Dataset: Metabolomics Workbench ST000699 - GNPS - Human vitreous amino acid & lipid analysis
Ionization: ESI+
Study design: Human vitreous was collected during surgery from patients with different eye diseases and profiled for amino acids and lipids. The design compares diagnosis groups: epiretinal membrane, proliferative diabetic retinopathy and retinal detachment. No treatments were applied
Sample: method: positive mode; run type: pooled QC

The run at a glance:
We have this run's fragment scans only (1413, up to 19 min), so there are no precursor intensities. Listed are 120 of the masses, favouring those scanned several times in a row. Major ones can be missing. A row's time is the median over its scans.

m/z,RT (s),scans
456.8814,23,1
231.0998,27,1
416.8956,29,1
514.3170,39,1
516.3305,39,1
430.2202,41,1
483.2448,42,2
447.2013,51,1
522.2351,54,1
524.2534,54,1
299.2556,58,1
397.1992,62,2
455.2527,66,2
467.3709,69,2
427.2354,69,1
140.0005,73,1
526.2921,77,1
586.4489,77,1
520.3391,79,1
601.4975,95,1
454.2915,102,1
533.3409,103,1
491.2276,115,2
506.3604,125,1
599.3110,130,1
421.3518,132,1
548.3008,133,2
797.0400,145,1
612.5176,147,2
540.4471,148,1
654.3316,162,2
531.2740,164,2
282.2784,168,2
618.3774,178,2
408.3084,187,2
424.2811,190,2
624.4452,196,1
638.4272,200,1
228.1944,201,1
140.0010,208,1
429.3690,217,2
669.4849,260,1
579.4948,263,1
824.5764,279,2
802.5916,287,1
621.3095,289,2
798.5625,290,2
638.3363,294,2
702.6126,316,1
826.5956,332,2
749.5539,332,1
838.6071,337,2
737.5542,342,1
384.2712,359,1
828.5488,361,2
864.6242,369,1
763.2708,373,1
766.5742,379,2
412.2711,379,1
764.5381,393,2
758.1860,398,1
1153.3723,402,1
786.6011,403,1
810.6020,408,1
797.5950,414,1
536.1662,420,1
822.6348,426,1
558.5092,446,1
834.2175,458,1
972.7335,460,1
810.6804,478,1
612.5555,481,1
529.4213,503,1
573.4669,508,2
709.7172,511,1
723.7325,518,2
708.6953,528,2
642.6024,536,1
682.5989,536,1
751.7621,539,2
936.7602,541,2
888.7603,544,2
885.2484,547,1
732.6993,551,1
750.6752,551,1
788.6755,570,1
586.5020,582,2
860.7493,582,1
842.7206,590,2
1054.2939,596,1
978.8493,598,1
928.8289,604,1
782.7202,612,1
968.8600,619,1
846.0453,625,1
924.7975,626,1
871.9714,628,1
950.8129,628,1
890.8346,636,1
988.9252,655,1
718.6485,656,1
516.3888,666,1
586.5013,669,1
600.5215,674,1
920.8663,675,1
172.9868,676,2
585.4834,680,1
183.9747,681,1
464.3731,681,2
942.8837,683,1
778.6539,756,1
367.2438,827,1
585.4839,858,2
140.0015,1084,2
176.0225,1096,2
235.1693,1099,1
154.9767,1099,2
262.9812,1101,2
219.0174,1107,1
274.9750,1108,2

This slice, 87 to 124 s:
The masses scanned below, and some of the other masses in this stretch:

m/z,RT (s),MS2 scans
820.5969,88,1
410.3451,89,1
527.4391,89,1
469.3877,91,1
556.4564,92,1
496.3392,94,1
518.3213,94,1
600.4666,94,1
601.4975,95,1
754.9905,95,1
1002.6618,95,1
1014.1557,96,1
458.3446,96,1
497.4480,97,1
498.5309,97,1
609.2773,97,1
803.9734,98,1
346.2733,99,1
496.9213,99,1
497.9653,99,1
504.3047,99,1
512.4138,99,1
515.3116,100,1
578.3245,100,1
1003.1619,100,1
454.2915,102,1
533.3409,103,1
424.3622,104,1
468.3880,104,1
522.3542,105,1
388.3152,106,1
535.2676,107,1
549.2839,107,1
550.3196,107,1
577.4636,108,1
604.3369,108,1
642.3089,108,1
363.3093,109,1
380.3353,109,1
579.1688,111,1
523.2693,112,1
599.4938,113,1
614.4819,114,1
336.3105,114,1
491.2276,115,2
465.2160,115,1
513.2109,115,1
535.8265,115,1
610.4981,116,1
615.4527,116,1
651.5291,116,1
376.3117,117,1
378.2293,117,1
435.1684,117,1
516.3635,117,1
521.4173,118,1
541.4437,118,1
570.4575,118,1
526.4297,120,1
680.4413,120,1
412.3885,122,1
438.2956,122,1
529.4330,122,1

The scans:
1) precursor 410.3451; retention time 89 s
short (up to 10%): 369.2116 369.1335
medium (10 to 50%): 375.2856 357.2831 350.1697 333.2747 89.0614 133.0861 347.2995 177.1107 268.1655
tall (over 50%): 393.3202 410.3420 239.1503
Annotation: Neutral losses: NH3 to 393.3202. No formula scored well. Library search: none.

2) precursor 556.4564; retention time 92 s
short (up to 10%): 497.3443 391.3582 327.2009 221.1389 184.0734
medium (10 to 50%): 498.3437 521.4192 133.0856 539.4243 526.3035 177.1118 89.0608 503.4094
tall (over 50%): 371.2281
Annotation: Tentative composition C32H62NO6+. Another ion of the same compound would help confirm this.

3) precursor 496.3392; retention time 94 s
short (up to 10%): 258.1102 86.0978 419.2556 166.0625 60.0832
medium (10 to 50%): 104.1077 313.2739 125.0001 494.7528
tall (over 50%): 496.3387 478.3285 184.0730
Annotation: lysophosphatidylcholine; LPC 16:0; C24H50NO7P; [M+H]+.
Peak assignments:
- 86.0978: C5H12N+
- 104.1077: C5H14NO+
- 125.0001: C2H6O4P+
- 166.0625: C5H13NO3P+
- 184.0730: C5H15NO4P+
- 258.1102: C8H21NO6P+
- 313.2739: C19H37O3+ (loss of C5H14NO4P)
- 419.2556: C21H40O6P+
- 478.3285: C24H49NO6P+ (loss of H2O)
- 496.3387: precursor

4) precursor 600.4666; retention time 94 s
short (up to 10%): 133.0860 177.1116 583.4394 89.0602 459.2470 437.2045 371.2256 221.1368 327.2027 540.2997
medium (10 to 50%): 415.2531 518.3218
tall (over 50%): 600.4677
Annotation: [M+NH4]+ of C30H62O10; a weak lead is Polidocanol, CCCCCCCCCCCCOCCOCCOCCOCCOCCOCCOCCOCCOCCO or something close to it. Confidence 0.66.
Peak assignments:
- 89.0602: C4H9O2+
- 133.0860: C6H13O3+
- 177.1116: C8H17O4+
- 327.2027: C14H31O8+
- 371.2256: C16H35O9+
- 415.2531: C18H39O10+ (loss of C12H27N)
- 583.4394: C30H63O10+ (loss of NH3)
- 600.4677: precursor

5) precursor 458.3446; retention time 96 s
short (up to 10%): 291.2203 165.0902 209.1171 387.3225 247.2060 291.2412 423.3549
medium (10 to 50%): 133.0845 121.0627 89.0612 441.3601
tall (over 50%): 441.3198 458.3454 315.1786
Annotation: Ion C25H48NO6+, likely [M+NH4]+ of C25H44O6; structure open. Confidence 0.96.
Peak assignments:
- 165.0902: C10H13O2+
- 209.1171: C12H17O3+
- 247.2060: C17H27O+
- 315.1786: C16H27O6+ (loss of C9H21N)
- 441.3198: C25H45O6+ (loss of NH3)
- 458.3454: precursor
Ranked candidates for C25H44O6 [M+NH4]+:
- CCCCCCC(C)(C)c1ccc(OCCOCCOCCOCCOCCO)cc1 0.50
- CCCCCCCCCc1ccc(OCCOCCOCCOCCOCCO)cc1 0.06
- CCC(C)CCC(CC)c1ccc(OCCOCCOCCOCCOCCO)cc1 0.04
- CCCCCC(C)(CC)c1ccc(OCCOCCOCCOCCOCCO)cc1 0.04
- not listed 0.36

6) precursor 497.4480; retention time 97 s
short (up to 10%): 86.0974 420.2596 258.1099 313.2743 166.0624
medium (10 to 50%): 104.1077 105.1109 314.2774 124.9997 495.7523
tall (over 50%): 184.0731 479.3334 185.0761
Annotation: By mass alone: 104.1077 C5H14NO+, 86.0974 C5H12N+. Commonly read as 104.1077 (choline), though other structures fit. No formula scored well. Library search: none.

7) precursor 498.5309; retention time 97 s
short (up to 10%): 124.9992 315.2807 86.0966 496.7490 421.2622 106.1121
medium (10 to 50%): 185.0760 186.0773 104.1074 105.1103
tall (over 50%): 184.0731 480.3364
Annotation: By mass alone: 104.1074 C5H14NO+, 86.0966 C5H12N+. Commonly read as 104.1074 (choline), though other structures fit. No formula scored well. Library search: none.

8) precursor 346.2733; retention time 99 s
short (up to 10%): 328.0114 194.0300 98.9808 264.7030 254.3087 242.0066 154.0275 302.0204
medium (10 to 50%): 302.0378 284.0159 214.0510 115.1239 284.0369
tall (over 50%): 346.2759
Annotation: Tentative composition C22H36NO2+.

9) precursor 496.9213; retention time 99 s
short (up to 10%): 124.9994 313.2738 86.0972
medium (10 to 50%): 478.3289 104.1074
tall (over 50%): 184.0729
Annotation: By mass alone: 104.1074 C5H14NO+, 86.0972 C5H12N+. Commonly read as 104.1074 (choline), though other structures fit. No formula scored well. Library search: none.

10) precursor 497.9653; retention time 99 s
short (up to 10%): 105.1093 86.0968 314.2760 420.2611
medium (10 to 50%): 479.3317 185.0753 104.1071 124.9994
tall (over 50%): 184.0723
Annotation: By mass alone: 104.1071 C5H14NO+, 86.0968 C5H12N+. Commonly read as 104.1071 (choline), though other structures fit. No formula scored well. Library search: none.

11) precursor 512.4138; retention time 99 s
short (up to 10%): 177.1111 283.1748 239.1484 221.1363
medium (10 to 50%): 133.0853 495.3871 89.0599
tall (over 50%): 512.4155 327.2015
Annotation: Ion C26H58NO8+, likely [M+NH4]+ of C26H54O8; structure open. Confidence 0.97.
Peak assignments:
- 89.0599: C4H9O2+
- 133.0853: C6H13O3+
- 177.1111: C8H17O4+
- 283.1748: C12H27O7+
- 327.2015: C14H31O8+ (loss of C12H27N)
- 495.3871: C26H55O8+ (loss of NH3)
- 512.4155: precursor
Ranked candidates for C26H54O8 [M+NH4]+:
- Dodecylheptaglycol, CCCCCCCCCCCCOCCOCCOCCOCCOCCOCCOCCO 0.18
- CCCCCCCCCCC(C)OCCOCCOCCOCCOCCOCCOCCO (in silico) 0.07
- CCCCCCCC(CCCC)OCCOCCOCCOCCOCCOCCOCCO 0.06
- not listed 0.69

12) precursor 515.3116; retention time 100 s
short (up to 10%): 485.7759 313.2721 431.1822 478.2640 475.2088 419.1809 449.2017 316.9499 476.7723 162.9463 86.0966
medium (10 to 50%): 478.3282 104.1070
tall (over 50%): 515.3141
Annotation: By mass alone: 104.1070 C5H14NO+, 86.0966 C5H12N+. Commonly read as 104.1070 (choline), though other structures fit. No formula scored well. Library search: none.

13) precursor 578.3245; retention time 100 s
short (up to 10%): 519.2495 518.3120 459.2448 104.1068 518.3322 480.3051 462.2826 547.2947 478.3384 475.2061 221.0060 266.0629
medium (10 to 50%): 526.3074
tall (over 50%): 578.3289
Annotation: Neutral losses: C3H9N to 519.2495. By mass alone: 104.1068 C5H14NO+. Commonly read as 104.1068 (choline), though other structures fit. No formula scored well. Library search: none.

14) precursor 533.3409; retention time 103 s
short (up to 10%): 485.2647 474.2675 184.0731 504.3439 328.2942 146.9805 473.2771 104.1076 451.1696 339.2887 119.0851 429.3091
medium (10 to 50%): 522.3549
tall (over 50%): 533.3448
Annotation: Elutes with scan 11, and together they fit one molecule, C26H54O8, as [M+NH4]+ there and [M+K]+ here. From this scan alone: Neutral losses: C3H9N to 474.2675. By mass alone: 104.1076 C5H14NO+. No formula scored well. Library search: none.

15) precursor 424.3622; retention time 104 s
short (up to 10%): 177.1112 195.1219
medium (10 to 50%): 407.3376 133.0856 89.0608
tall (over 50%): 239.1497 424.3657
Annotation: Likely Laureth-5, CCCCCCCCCCCCOCCOCCOCCOCCOCCO or a close isomer (C22H46O6, [M+NH4]+). Confidence 0.78.
Peak assignments:
- 239.1497: C10H23O6+ (loss of C12H27N)
- 407.3376: C22H47O6+ (loss of NH3)
- 424.3657: precursor

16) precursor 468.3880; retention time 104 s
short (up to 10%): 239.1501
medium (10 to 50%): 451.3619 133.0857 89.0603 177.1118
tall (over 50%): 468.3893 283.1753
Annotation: Ion C24H54NO7+, likely [M+NH4]+ of C24H50O7; structure open. Confidence 0.98. Likely class: Organooxygen compounds.
Peak assignments:
- 283.1753: C12H27O7+ (loss of C12H27N)
- 451.3619: C24H51O7+ (loss of NH3)
- 468.3893: precursor
Ranked candidates for C24H50O7 [M+NH4]+:
- Hexaethylene glycol monododecyl ether, CCCCCCCCCCCCOCCOCCOCCOCCOCCOCCO 0.45
- CCCCCCCCCCC(C)OCCOCCOCCOCCOCCOCCO (in silico) 0.04
- CCCCCCCC(CCCC)OCCOCCOCCOCCOCCOCCO 0.03
- not listed 0.48

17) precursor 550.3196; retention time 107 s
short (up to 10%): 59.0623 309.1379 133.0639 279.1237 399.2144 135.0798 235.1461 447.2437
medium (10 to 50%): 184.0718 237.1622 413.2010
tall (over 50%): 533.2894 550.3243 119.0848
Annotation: No formula scored well. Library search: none.

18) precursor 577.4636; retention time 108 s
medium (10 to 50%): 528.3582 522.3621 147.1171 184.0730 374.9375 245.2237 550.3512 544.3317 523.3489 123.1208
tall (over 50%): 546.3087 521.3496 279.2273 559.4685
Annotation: By mass alone: 147.1171 C11H15+. No formula scored well. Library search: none.

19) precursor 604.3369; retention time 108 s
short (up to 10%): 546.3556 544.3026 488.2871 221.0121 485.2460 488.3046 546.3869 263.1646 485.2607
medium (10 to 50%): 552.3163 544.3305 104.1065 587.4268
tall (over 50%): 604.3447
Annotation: By mass alone: 104.1065 C5H14NO+. Commonly read as 104.1065 (choline), though other structures fit. No formula scored well. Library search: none.

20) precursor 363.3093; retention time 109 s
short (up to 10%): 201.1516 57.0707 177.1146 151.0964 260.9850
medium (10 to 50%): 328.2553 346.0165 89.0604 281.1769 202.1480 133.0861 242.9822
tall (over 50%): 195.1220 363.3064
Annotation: By mass alone: 89.0604 C4H9O2+, 57.0707 C4H9+. Commonly read as 89.0604 (polyethylene glycol unit), though other structures fit. No formula scored well. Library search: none.

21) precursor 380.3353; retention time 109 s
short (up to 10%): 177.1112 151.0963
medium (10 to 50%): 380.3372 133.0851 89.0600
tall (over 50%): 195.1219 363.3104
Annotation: Likely 3,6,9,12-Tetraoxatetracosan-1-ol, CCCCCCCCCCCCOCCOCCOCCOCCO or a close isomer (C20H42O5, [M+NH4]+). Confidence 0.79.
Peak assignments:
- 151.0963: C6H15O4+
- 195.1219: C8H19O5+ (loss of C12H27N)
- 363.3104: C20H43O5+ (loss of NH3)
- 380.3372: precursor

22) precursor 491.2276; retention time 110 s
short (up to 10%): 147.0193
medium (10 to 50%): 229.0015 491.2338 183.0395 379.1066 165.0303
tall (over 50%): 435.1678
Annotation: Tentative composition C23H41O7P2+. Confidence 0.59.
Peak assignments:
- 165.0303: C5H10O4P+
- 229.0015: C5H11O6P2+
- 379.1066: C15H25O7P2+ (loss of C8H16)
- 435.1678: C19H33O7P2+ (loss of C4H8)
- 491.2338: precursor

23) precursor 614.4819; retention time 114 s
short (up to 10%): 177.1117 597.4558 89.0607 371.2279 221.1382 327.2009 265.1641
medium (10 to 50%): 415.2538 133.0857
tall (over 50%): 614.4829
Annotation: Ion C31H68NO10+, likely [M+NH4]+ of C31H64O10; structure open. Confidence 0.85.
Peak assignments:
- 89.0607: C4H9O2+
- 133.0857: C6H13O3+
- 177.1117: C8H17O4+
- 221.1382: C10H21O5+
- 327.2009: C14H31O8+
- 371.2279: C16H35O9+
- 415.2538: C18H39O10+ (loss of C13H29N)
- 597.4558: C31H65O10+ (loss of NH3)
- 614.4829: precursor
Ranked candidates for C31H64O10 [M+NH4]+:
- CCCCCCCCCCCCCOCCOCCOCCOCCOCCOCCOCCOCCOCCO 0.05
- CCCCCCCC(CCCCC)OCCOCCOCCOCCOCCOCCOCCOCCOCCO 0.05
- CCCCCCCCCCCC(C)OCCOCCOCCOCCOCCOCCOCCOCCOCCO (in silico) 0.03
- not listed 0.87

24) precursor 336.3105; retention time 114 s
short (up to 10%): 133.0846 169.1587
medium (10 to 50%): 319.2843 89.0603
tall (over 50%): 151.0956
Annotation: [M+NH4]+ of C18H38O4; a weak lead is Triethylene Glycol Monododecyl Ether, CCCCCCCCCCCCOCCOCCOCCO or something close to it. Confidence 0.70. Likely class: Organooxygen compounds.
Peak assignments:
- 151.0956: C6H15O4+ (loss of C12H27N)
- 169.1587: C11H21O+
- 319.2843: C18H39O4+ (loss of NH3)

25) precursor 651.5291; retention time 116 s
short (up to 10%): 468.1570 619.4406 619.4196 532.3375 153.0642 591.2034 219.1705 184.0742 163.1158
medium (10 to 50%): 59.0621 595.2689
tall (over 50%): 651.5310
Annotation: The ion is C38H71N2O6+. Another ion of the same compound would help confirm this.

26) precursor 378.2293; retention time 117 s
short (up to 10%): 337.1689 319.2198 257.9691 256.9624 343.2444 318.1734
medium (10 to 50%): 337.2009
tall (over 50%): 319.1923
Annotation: Tentative composition C21H32NO5+. Possibly formed in the source. Confidence 0.62.
Peak assignments:
- 319.1923: C19H27O4+ (loss of C2H5NO)
- 337.2009: C19H29O5+ (loss of C2H3N)

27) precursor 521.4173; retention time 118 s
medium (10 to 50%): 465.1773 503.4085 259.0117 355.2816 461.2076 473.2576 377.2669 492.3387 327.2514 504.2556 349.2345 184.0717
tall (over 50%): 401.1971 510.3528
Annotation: Neutral losses: H2O to 503.4085. No formula scored well. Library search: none.

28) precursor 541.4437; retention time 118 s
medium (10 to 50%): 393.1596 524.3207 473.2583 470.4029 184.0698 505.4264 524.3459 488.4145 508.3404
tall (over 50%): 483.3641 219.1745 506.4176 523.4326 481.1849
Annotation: Neutral losses: H2O to 523.4326, 2 H2O to 505.4264. No formula scored well. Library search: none.

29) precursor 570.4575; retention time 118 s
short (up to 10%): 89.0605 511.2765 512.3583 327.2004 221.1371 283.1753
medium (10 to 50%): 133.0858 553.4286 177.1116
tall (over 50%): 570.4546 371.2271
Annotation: Ion C29H64NO9+, likely [M+NH4]+ of C29H60O9; structure open. Confidence 0.96. Likely class: Organooxygen compounds.
Peak assignments:
- 89.0605: C4H9O2+
- 133.0858: C6H13O3+
- 177.1116: C8H17O4+
- 221.1371: C10H21O5+
- 283.1753: C12H27O7+
- 327.2004: C14H31O8+
- 371.2271: C16H35O9+ (loss of C13H29N)
- 553.4286: C29H61O9+ (loss of NH3)
- 570.4546: precursor
Ranked candidates for C29H60O9 [M+NH4]+:
- CCCCCCCCCCCC(C)OCCOCCOCCOCCOCCOCCOCCOCCO 0.23
- CCCCCCCCCCCCCOCCOCCOCCOCCOCCOCCOCCOCCO 0.06
- CCCCCCC(CCCCCC)OCCOCCOCCOCCOCCOCCOCCOCCO (in silico) 0.03
- not listed 0.68

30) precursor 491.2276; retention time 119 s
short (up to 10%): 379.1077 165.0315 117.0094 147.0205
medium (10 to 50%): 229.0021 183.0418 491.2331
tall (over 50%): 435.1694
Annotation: Tentative composition C23H41O7P2+. Confidence 0.59.
Peak assignments:
- 165.0315: C5H10O4P+
- 229.0021: C5H11O6P2+
- 379.1077: C15H25O7P2+ (loss of C8H16)
- 435.1694: C19H33O7P2+ (loss of C4H8)
- 491.2331: precursor

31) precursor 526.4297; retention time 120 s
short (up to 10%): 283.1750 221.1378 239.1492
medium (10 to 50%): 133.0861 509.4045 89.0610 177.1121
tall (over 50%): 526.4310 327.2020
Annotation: Ion C27H60NO8+, likely [M+NH4]+ of C27H56O8; structure open. Confidence 0.92.
Peak assignments:
- 283.1750: C12H27O7+
- 327.2020: C14H31O8+ (loss of C13H29N)
- 509.4045: C27H57O8+ (loss of NH3)
- 526.4310: precursor

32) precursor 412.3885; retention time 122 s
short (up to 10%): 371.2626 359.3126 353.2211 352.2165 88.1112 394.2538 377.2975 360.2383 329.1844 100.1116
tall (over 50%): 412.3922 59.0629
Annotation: By mass alone: 100.1116 C6H14N+, 88.1112 C5H14N+. No formula scored well. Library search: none.

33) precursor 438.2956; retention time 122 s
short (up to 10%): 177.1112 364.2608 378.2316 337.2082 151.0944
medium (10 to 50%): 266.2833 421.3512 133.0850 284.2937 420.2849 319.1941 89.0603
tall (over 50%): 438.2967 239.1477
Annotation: Tentative composition C21H45NO6P+.

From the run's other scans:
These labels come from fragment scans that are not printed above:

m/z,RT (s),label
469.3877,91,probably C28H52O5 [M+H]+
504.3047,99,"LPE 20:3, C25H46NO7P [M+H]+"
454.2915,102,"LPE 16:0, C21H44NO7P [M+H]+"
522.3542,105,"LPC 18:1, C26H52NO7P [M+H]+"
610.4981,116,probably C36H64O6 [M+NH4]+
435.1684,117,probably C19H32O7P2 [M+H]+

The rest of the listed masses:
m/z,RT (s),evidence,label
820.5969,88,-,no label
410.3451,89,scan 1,no label
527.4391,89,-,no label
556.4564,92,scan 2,tentatively C32H62NO6+
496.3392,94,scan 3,"LPC 16:0, C24H50NO7P [M+H]+"
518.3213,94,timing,probably [M+Na]+ of the molecule that gives 496.3392 (LPC 16:0)
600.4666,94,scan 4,"tentatively Polidocanol or an isomer, C30H62O10 [M+NH4]+, usually a lab contaminant"
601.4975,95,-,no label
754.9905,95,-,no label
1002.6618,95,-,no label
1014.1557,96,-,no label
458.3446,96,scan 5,probably C25H44O6 [M+NH4]+
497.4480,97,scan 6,no label
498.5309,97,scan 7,no label
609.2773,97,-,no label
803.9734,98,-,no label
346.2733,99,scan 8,tentatively C22H36NO2+
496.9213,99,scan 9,no label
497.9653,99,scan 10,no label
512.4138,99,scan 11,"probably C26H54O8 [M+NH4]+, in a PEG-type series, so probably a contaminant"
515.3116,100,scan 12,no label
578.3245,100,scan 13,no label
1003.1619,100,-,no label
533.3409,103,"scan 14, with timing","probably [M+K]+ of the molecule that gives 512.4138 (C26H54O8), in a PEG-type series, so probably a contaminant"
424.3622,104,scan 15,"likely Laureth-5 or an isomer, C22H46O6 [M+NH4]+, usually a lab contaminant"
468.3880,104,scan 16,"probably C24H50O7 [M+NH4]+, in a PEG-type series, so probably a contaminant"
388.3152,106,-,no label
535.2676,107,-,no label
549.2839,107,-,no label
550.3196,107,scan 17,no label
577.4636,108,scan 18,no label
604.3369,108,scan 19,no label
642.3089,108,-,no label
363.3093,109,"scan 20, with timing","probably [M+H]+ of the molecule that gives 380.3353 (likely 3,6,9,12-Tetraoxatetracosan-1-ol or an isomer), usually a lab contaminant"
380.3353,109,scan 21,"likely 3,6,9,12-Tetraoxatetracosan-1-ol or an isomer, C20H42O5 [M+NH4]+, usually a lab contaminant"
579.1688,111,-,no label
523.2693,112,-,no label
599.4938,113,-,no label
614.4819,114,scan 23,probably C31H64O10 [M+NH4]+
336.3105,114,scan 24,"tentatively Triethylene Glycol Monododecyl Ether or an isomer, C18H38O4 [M+NH4]+, usually a lab contaminant"
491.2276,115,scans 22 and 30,tentatively C23H41O7P2+
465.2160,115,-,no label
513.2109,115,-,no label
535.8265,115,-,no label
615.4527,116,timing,probably [M+Na]+ of the molecule that gives 610.4981 (C36H64O6)
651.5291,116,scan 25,probably C38H71N2O6+
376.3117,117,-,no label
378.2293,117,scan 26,tentatively C21H32NO5+
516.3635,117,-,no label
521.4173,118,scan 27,no label
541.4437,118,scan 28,no label
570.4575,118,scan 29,probably C29H60O9 [M+NH4]+
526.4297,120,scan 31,probably C27H56O8 [M+NH4]+
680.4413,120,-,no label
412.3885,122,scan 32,no label
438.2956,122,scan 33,tentatively C21H45NO6P+
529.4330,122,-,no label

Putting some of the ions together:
- At 94 s, 2 masses probably come from one molecule, LPC 16:0 (C24H50NO7P): 496.3392 [M+H]+ and 518.3213 [M+Na]+.
- At 99 s, 2 masses probably come from one molecule, C26H54O8, in a PEG-type series, so probably a contaminant: 512.4138 [M+NH4]+ and 533.3409 [M+K]+.
- At 109 s, 2 masses probably come from one molecule, likely 3,6,9,12-Tetraoxatetracosan-1-ol or an isomer (C20H42O5), usually a lab contaminant: 380.3353 [M+NH4]+ and 363.3093 [M+H]+.
- At 116 s, 2 masses probably come from one molecule, C36H64O6: 610.4981 [M+NH4]+ and 615.4527 [M+Na]+.